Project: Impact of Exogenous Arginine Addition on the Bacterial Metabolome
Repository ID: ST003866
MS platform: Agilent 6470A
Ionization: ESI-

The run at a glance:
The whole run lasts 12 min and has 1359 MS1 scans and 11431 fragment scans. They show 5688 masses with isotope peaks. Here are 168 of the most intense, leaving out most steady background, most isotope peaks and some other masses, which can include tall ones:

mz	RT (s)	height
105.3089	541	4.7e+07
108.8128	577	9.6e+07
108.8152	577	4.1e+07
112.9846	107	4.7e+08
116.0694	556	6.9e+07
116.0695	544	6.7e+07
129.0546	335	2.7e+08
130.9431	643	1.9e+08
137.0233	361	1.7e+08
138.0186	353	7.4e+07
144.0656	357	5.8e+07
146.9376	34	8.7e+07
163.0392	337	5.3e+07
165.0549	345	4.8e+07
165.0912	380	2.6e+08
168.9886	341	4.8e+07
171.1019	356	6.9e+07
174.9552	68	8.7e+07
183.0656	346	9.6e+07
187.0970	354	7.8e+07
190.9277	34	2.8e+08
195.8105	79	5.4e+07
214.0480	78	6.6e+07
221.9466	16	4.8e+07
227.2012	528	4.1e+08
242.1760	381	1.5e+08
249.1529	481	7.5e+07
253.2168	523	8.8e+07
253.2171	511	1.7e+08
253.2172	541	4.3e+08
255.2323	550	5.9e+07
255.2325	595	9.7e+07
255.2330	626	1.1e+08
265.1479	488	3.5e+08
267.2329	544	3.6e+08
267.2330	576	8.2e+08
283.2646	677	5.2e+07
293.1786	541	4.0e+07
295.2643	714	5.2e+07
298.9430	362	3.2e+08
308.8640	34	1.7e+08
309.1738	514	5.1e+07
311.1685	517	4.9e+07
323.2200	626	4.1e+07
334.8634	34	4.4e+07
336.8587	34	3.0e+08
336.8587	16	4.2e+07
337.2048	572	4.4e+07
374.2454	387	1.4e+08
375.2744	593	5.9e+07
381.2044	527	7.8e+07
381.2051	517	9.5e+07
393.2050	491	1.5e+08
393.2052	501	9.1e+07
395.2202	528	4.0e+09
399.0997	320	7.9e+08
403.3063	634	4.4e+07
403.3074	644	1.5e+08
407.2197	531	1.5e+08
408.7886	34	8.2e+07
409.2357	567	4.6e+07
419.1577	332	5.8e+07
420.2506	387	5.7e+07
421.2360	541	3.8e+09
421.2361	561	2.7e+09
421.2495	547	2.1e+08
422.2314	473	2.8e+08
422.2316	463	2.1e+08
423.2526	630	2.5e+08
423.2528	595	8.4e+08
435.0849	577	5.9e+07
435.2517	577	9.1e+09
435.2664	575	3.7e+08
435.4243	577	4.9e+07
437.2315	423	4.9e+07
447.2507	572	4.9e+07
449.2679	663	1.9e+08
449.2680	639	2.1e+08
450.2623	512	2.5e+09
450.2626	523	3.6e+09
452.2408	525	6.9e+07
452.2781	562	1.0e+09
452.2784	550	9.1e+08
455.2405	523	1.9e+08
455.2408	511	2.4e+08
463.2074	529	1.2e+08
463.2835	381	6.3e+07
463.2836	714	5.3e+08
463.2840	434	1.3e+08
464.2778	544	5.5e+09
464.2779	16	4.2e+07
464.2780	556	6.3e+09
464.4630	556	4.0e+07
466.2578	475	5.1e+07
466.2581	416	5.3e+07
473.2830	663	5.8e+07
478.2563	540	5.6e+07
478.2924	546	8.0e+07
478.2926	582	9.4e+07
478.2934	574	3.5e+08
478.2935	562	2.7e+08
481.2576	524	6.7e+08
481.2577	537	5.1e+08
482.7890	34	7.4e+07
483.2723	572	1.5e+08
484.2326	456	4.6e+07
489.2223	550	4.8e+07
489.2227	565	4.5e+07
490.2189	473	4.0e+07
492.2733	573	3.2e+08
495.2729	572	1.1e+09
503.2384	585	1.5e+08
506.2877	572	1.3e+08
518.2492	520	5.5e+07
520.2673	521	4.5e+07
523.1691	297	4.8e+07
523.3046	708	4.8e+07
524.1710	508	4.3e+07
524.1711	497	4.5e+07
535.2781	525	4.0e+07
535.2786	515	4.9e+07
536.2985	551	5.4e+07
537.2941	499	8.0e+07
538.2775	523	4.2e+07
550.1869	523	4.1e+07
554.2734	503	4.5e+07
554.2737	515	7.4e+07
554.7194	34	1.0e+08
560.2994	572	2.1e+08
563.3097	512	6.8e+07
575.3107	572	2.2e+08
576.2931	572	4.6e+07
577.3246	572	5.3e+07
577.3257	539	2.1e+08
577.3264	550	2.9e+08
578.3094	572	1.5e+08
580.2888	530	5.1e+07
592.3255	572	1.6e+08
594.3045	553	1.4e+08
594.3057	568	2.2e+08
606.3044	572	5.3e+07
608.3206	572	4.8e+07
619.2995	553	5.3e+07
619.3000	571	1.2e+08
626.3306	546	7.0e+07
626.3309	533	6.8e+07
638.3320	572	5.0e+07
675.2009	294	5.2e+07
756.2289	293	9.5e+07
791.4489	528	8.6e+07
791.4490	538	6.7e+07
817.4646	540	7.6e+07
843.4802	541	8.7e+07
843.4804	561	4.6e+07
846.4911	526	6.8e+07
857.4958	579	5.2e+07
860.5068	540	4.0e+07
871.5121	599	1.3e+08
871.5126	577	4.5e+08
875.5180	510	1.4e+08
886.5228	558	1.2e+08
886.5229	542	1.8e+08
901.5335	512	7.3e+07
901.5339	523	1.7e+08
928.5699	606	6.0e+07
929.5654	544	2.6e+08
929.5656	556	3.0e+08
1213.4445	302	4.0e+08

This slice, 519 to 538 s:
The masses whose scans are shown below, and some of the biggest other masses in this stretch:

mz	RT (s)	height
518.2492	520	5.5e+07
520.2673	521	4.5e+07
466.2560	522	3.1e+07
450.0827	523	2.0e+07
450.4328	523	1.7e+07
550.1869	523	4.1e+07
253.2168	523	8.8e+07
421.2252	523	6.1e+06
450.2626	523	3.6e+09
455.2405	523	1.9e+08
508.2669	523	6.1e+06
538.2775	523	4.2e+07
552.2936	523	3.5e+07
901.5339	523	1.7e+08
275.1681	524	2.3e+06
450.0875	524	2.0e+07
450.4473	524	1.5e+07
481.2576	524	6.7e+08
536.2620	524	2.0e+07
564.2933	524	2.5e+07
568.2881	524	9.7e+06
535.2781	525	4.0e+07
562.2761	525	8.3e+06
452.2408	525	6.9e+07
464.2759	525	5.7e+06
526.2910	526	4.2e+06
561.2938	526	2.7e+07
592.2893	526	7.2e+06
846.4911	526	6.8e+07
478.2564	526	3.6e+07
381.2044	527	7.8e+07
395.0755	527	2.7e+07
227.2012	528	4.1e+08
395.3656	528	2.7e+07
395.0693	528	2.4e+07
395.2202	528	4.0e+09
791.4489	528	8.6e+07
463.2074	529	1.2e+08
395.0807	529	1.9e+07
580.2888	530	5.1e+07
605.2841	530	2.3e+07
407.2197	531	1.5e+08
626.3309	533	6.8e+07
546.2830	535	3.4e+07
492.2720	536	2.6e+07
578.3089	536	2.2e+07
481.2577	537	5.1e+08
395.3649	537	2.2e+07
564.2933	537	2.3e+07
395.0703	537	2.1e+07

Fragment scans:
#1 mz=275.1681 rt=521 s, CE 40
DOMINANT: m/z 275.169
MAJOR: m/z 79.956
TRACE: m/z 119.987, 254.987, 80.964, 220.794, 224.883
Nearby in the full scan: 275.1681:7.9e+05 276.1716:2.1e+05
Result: Tentatively tetradec-1-ene-1-sulfonic acid, CCCCCCCCCCCCC=CS(=O)(=O)O or a related isomer (C14H28O3S, [M-H]-). Confidence 0.54. Class: Organic sulfonic acids and derivatives.

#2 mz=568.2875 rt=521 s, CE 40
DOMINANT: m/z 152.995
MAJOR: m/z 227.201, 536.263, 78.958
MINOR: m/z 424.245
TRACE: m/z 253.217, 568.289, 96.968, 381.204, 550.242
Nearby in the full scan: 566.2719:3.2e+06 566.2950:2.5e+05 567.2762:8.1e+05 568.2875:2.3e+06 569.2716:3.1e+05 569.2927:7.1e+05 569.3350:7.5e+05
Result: Peaks explained: 536.263 C24H43NO10P-, 424.245 C19H39NO7P-, 253.217 C16H29O2-, 227.201 C14H27O2-, 152.995 C3H6O5P-, 78.958 O3P-. Composition C25H47NO11P-; not identified further. Confidence 0.97. Class: Glycerophospholipids.

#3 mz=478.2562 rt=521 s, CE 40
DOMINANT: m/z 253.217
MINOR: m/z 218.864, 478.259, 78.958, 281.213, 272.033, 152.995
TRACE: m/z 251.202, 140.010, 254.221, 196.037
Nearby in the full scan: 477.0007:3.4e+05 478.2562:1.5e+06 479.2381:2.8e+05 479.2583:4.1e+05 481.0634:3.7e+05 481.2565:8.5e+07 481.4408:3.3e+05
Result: Likely formula C22H42NO8P ([M-H]-, ion C22H41NO8P-). This scan alone may not settle the call. Confidence 0.75.
Candidates for C22H42NO8P [M-H]-, with the chance of each: CCCCCCC=CCCCCCCCC(=O)OCCCOP(=O)(O)OCC(N)C(=O)O, p=6%; CCCCCCC=CCCCCCCCC(=O)OCC(O)COP(=O)(O)OCCNC=O (in silico), p=3%; CCCCCC=CCCCCCCCC(=O)NCCOP(=O)(O)OCC(O)COC(C)=O, p=3%; CCCCC=CCCCCCCCC(=O)NCCOP(=O)(O)OCC(O)COC(=O)CC, p=3%; none of these, p=85%

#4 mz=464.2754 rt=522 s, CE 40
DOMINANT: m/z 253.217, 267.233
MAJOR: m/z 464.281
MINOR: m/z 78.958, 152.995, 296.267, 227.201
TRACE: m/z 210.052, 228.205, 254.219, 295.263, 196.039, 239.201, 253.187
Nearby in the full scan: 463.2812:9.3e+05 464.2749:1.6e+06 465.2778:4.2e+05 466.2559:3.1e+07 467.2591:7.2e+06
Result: Lipid: LPE 17:1 (C22H44NO7P, [M-H]-).

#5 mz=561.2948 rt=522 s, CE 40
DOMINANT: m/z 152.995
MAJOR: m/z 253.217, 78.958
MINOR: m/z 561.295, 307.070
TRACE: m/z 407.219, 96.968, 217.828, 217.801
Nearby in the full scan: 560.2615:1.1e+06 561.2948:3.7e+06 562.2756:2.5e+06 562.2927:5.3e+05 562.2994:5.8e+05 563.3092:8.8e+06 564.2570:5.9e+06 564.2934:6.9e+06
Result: Tentative composition C26H46N2O9P-. Confidence 0.82.

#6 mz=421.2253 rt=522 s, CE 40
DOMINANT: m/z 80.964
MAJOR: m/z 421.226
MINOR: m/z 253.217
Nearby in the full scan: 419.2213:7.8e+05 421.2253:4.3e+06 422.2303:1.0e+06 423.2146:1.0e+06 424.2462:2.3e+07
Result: Fragment formulas: 253.217 C16H29O2-, 80.964 HO3S-. Likely formula C20H38O7S ([M-H]-, ion C20H37O7S-). Confidence 0.98. Class: Fatty Acyls.

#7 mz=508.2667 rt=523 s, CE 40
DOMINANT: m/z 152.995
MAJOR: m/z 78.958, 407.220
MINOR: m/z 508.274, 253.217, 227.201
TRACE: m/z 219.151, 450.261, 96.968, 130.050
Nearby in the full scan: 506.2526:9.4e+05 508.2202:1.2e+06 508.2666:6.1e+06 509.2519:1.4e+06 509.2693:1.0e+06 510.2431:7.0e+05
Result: Peaks explained: 253.217 C16H29O2-, 227.201 C14H27O2-, 152.995 C3H6O5P-, 78.958 O3P-. Probably LPS 17:1, C23H44NO9P, as [M-H]-. Confidence 0.89.

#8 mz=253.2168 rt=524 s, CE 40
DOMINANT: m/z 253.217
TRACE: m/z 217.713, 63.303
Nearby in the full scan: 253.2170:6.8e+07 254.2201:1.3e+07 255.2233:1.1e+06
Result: Tentative composition C16H29O2-. This scan alone may not settle the call.

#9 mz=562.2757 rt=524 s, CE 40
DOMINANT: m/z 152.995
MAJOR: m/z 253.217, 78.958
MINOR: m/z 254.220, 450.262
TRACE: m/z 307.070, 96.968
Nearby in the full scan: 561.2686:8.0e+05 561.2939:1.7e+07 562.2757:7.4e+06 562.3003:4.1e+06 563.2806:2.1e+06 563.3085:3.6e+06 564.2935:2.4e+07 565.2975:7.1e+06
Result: Tentative composition C26H45NO10P-. This ion alone may not settle the call. Confidence 0.86.

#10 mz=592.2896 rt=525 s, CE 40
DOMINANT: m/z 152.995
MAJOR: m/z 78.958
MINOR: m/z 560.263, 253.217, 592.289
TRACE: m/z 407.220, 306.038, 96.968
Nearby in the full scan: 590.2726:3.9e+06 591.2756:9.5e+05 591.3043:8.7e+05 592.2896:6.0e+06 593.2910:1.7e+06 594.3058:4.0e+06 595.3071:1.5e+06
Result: Composition C27H47NO11P-; not identified further. Confidence 0.96. Class: Glycerophospholipids.

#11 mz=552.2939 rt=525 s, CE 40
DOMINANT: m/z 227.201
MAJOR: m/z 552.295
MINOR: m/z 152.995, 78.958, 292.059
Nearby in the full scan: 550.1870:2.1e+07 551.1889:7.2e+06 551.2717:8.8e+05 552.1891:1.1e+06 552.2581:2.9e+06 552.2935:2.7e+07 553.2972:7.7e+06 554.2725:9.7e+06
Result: Fragments: 227.201 C14H27O2-, 152.995 C3H6O5P-, 78.958 O3P-. Likely formula C25H48NO10P ([M-H]-, ion C25H47NO10P-). Confidence 0.73.

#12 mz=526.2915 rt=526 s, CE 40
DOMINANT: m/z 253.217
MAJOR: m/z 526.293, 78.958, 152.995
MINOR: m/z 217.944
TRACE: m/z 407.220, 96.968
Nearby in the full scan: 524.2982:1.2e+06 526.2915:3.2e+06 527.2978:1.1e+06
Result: Tentative formulas, best first: C27H45NO7P- 0.72. If right, neutral C27H46NO7P, [M-H]-. Under C27H45NO7P-: peaks explained: 253.217 C16H29O2-, 152.995 C3H6O5P-, 78.958 O3P-.

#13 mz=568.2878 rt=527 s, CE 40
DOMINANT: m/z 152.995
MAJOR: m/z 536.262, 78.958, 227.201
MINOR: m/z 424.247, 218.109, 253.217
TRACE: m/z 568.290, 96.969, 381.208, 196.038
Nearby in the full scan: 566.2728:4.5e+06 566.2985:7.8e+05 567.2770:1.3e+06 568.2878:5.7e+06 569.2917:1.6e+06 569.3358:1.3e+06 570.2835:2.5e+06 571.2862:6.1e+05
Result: Composition C25H47NO11P-; not identified further. Confidence 0.97. Class: Glycerophospholipids.

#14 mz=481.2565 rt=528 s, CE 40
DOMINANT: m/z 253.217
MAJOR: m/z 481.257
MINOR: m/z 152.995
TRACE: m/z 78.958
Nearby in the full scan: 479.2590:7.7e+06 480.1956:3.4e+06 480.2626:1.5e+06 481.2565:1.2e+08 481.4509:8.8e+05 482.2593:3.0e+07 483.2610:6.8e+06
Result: Fragments: 253.217 C16H29O2-, 152.995 C3H6O5P-, 78.958 O3P-. lysophosphatidylglycerol; LPG 16:1; C22H43O9P; [M-H]-.

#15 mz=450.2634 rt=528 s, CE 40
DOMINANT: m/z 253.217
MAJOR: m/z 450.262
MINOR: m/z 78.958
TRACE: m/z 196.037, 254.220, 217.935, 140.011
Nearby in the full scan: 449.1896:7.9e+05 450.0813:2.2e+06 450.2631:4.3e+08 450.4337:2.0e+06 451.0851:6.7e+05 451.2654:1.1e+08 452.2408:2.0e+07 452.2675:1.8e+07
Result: Fragment formulas: 253.217 C16H29O2-, 78.958 O3P-. Level 3: LPE 16:1 | C21H42NO7P | [M-H]-.

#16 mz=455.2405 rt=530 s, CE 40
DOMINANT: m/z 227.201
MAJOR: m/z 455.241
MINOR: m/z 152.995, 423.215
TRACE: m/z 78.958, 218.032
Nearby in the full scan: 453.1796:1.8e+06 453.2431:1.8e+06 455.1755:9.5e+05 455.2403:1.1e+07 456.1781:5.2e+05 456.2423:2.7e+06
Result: Peaks explained: 227.201 C14H27O2-, 152.995 C3H6O5P-. [M-H]- of LPG 14:0, C20H41O9P (rule-based lipid annotation).

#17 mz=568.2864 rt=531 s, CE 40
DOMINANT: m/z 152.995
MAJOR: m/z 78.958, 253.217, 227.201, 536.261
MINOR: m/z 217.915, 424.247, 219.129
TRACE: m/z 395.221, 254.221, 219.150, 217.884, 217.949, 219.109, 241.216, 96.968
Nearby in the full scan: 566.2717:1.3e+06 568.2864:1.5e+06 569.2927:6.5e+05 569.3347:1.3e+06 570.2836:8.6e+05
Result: Fragments: 253.217 C16H29O2-, 152.995 C3H6O5P-, 78.958 O3P-. Composition C25H47NO11P-; not identified further. Confidence 0.97. Class: Glycerophospholipids.

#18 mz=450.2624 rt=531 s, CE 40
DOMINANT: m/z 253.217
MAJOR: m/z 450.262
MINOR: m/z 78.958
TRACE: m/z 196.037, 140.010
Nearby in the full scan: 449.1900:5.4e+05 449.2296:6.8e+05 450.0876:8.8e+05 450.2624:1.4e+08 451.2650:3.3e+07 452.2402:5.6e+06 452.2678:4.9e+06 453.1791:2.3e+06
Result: Level 3: LPE 16:1 | C21H42NO7P | [M-H]-.

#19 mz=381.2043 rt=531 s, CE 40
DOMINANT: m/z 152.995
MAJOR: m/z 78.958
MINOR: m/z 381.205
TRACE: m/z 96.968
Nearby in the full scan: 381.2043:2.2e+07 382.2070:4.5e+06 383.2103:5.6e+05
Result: Assigned ions: 152.995 C3H6O5P-, 78.958 O3P-. [M-H]- of LPA 14:0, C17H35O7P. Confidence 0.93.

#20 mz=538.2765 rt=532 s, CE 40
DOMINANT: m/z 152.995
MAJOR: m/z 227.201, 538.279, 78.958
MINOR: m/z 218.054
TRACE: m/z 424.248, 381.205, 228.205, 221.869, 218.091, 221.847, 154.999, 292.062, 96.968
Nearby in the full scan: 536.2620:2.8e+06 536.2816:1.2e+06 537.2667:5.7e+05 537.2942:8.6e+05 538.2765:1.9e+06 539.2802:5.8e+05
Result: Assigned product ions: 227.201 C14H27O2-, 152.995 C3H6O5P-, 78.958 O3P-. Composition C24H45NO10P-; not identified further. Confidence 0.99. Class: Glycerophospholipids.

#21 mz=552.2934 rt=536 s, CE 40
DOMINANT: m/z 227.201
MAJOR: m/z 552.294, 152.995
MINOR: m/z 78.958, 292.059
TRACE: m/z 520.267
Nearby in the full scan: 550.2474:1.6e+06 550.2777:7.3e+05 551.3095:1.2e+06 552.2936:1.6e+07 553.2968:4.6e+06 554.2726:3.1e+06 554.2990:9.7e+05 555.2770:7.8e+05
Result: Assigned product ions: 520.267 C24H43NO9P-, 227.201 C14H27O2-, 152.995 C3H6O5P-, 78.958 O3P-. Likely formula C25H48NO10P ([M-H]-, ion C25H47NO10P-). Confidence 0.72.

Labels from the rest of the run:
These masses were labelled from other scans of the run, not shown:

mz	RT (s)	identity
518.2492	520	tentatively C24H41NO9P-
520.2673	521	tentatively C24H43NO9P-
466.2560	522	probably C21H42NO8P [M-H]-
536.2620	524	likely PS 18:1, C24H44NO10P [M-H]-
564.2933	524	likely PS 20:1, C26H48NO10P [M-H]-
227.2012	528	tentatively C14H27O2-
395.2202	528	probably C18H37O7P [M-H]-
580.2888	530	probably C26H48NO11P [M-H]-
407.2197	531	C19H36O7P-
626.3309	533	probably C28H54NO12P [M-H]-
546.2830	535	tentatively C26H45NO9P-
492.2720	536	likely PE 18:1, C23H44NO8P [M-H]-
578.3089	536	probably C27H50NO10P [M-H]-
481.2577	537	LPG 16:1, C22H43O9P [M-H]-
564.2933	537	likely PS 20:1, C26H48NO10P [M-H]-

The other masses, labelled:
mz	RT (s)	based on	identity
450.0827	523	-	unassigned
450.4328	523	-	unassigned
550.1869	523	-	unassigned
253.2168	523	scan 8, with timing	C16H29O2-, probably an in-source fragment of the molecule that gives 450.2626 (LPE 16:1)
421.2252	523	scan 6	probably C20H38O7S [M-H]-
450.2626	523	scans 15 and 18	LPE 16:1, C21H42NO7P [M-H]-
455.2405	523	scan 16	LPG 14:0, C20H41O9P [M-H]-
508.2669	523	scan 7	likely LPS 17:1, C23H44NO9P [M-H]-
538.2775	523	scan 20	C24H45NO10P-
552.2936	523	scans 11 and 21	probably C25H48NO10P [M-H]-
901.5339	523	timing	probably [2M-H]- of the molecule that gives 450.2626 (LPE 16:1)
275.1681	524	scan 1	tentatively tetradec-1-ene-1-sulfonic acid or an isomer, C14H28O3S [M-H]-, usually a lab contaminant
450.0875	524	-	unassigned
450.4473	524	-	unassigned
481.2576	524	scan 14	LPG 16:1, C22H43O9P [M-H]-
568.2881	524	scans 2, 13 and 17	C25H47NO11P-
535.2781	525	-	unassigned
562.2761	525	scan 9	tentatively C26H45NO10P-
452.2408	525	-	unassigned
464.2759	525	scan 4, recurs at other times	LPE 17:1, C22H44NO7P [M-H]- (perhaps background, or a peak's tail)
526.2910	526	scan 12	unassigned
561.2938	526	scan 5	tentatively C26H46N2O9P-
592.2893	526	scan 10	C27H47NO11P-
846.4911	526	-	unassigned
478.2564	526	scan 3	probably C22H42NO8P [M-H]-
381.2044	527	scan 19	LPA 14:0, C17H35O7P [M-H]-
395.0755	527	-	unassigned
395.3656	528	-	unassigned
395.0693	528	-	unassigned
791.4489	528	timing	probably [2M-H]- of the molecule that gives 395.2202 (C18H37O7P)
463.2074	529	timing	probably [M-H+CH3COONa]- of the molecule that gives 381.2044 (LPA 14:0)
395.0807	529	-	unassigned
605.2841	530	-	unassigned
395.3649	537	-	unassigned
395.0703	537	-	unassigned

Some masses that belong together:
- At 523 s, 3 masses probably come from one molecule, LPE 16:1 (C21H42NO7P): 450.2626 [M-H]-, 901.5339 [2M-H]- and 253.2168 fragment.
- At 527 s, 2 masses probably come from one molecule, LPA 14:0 (C17H35O7P): 381.2044 [M-H]- and 463.2074 [M-H+CH3COONa]-.
- At 528 s, 2 masses probably come from one molecule, C18H37O7P: 395.2202 [M-H]- and 791.4489 [2M-H]-.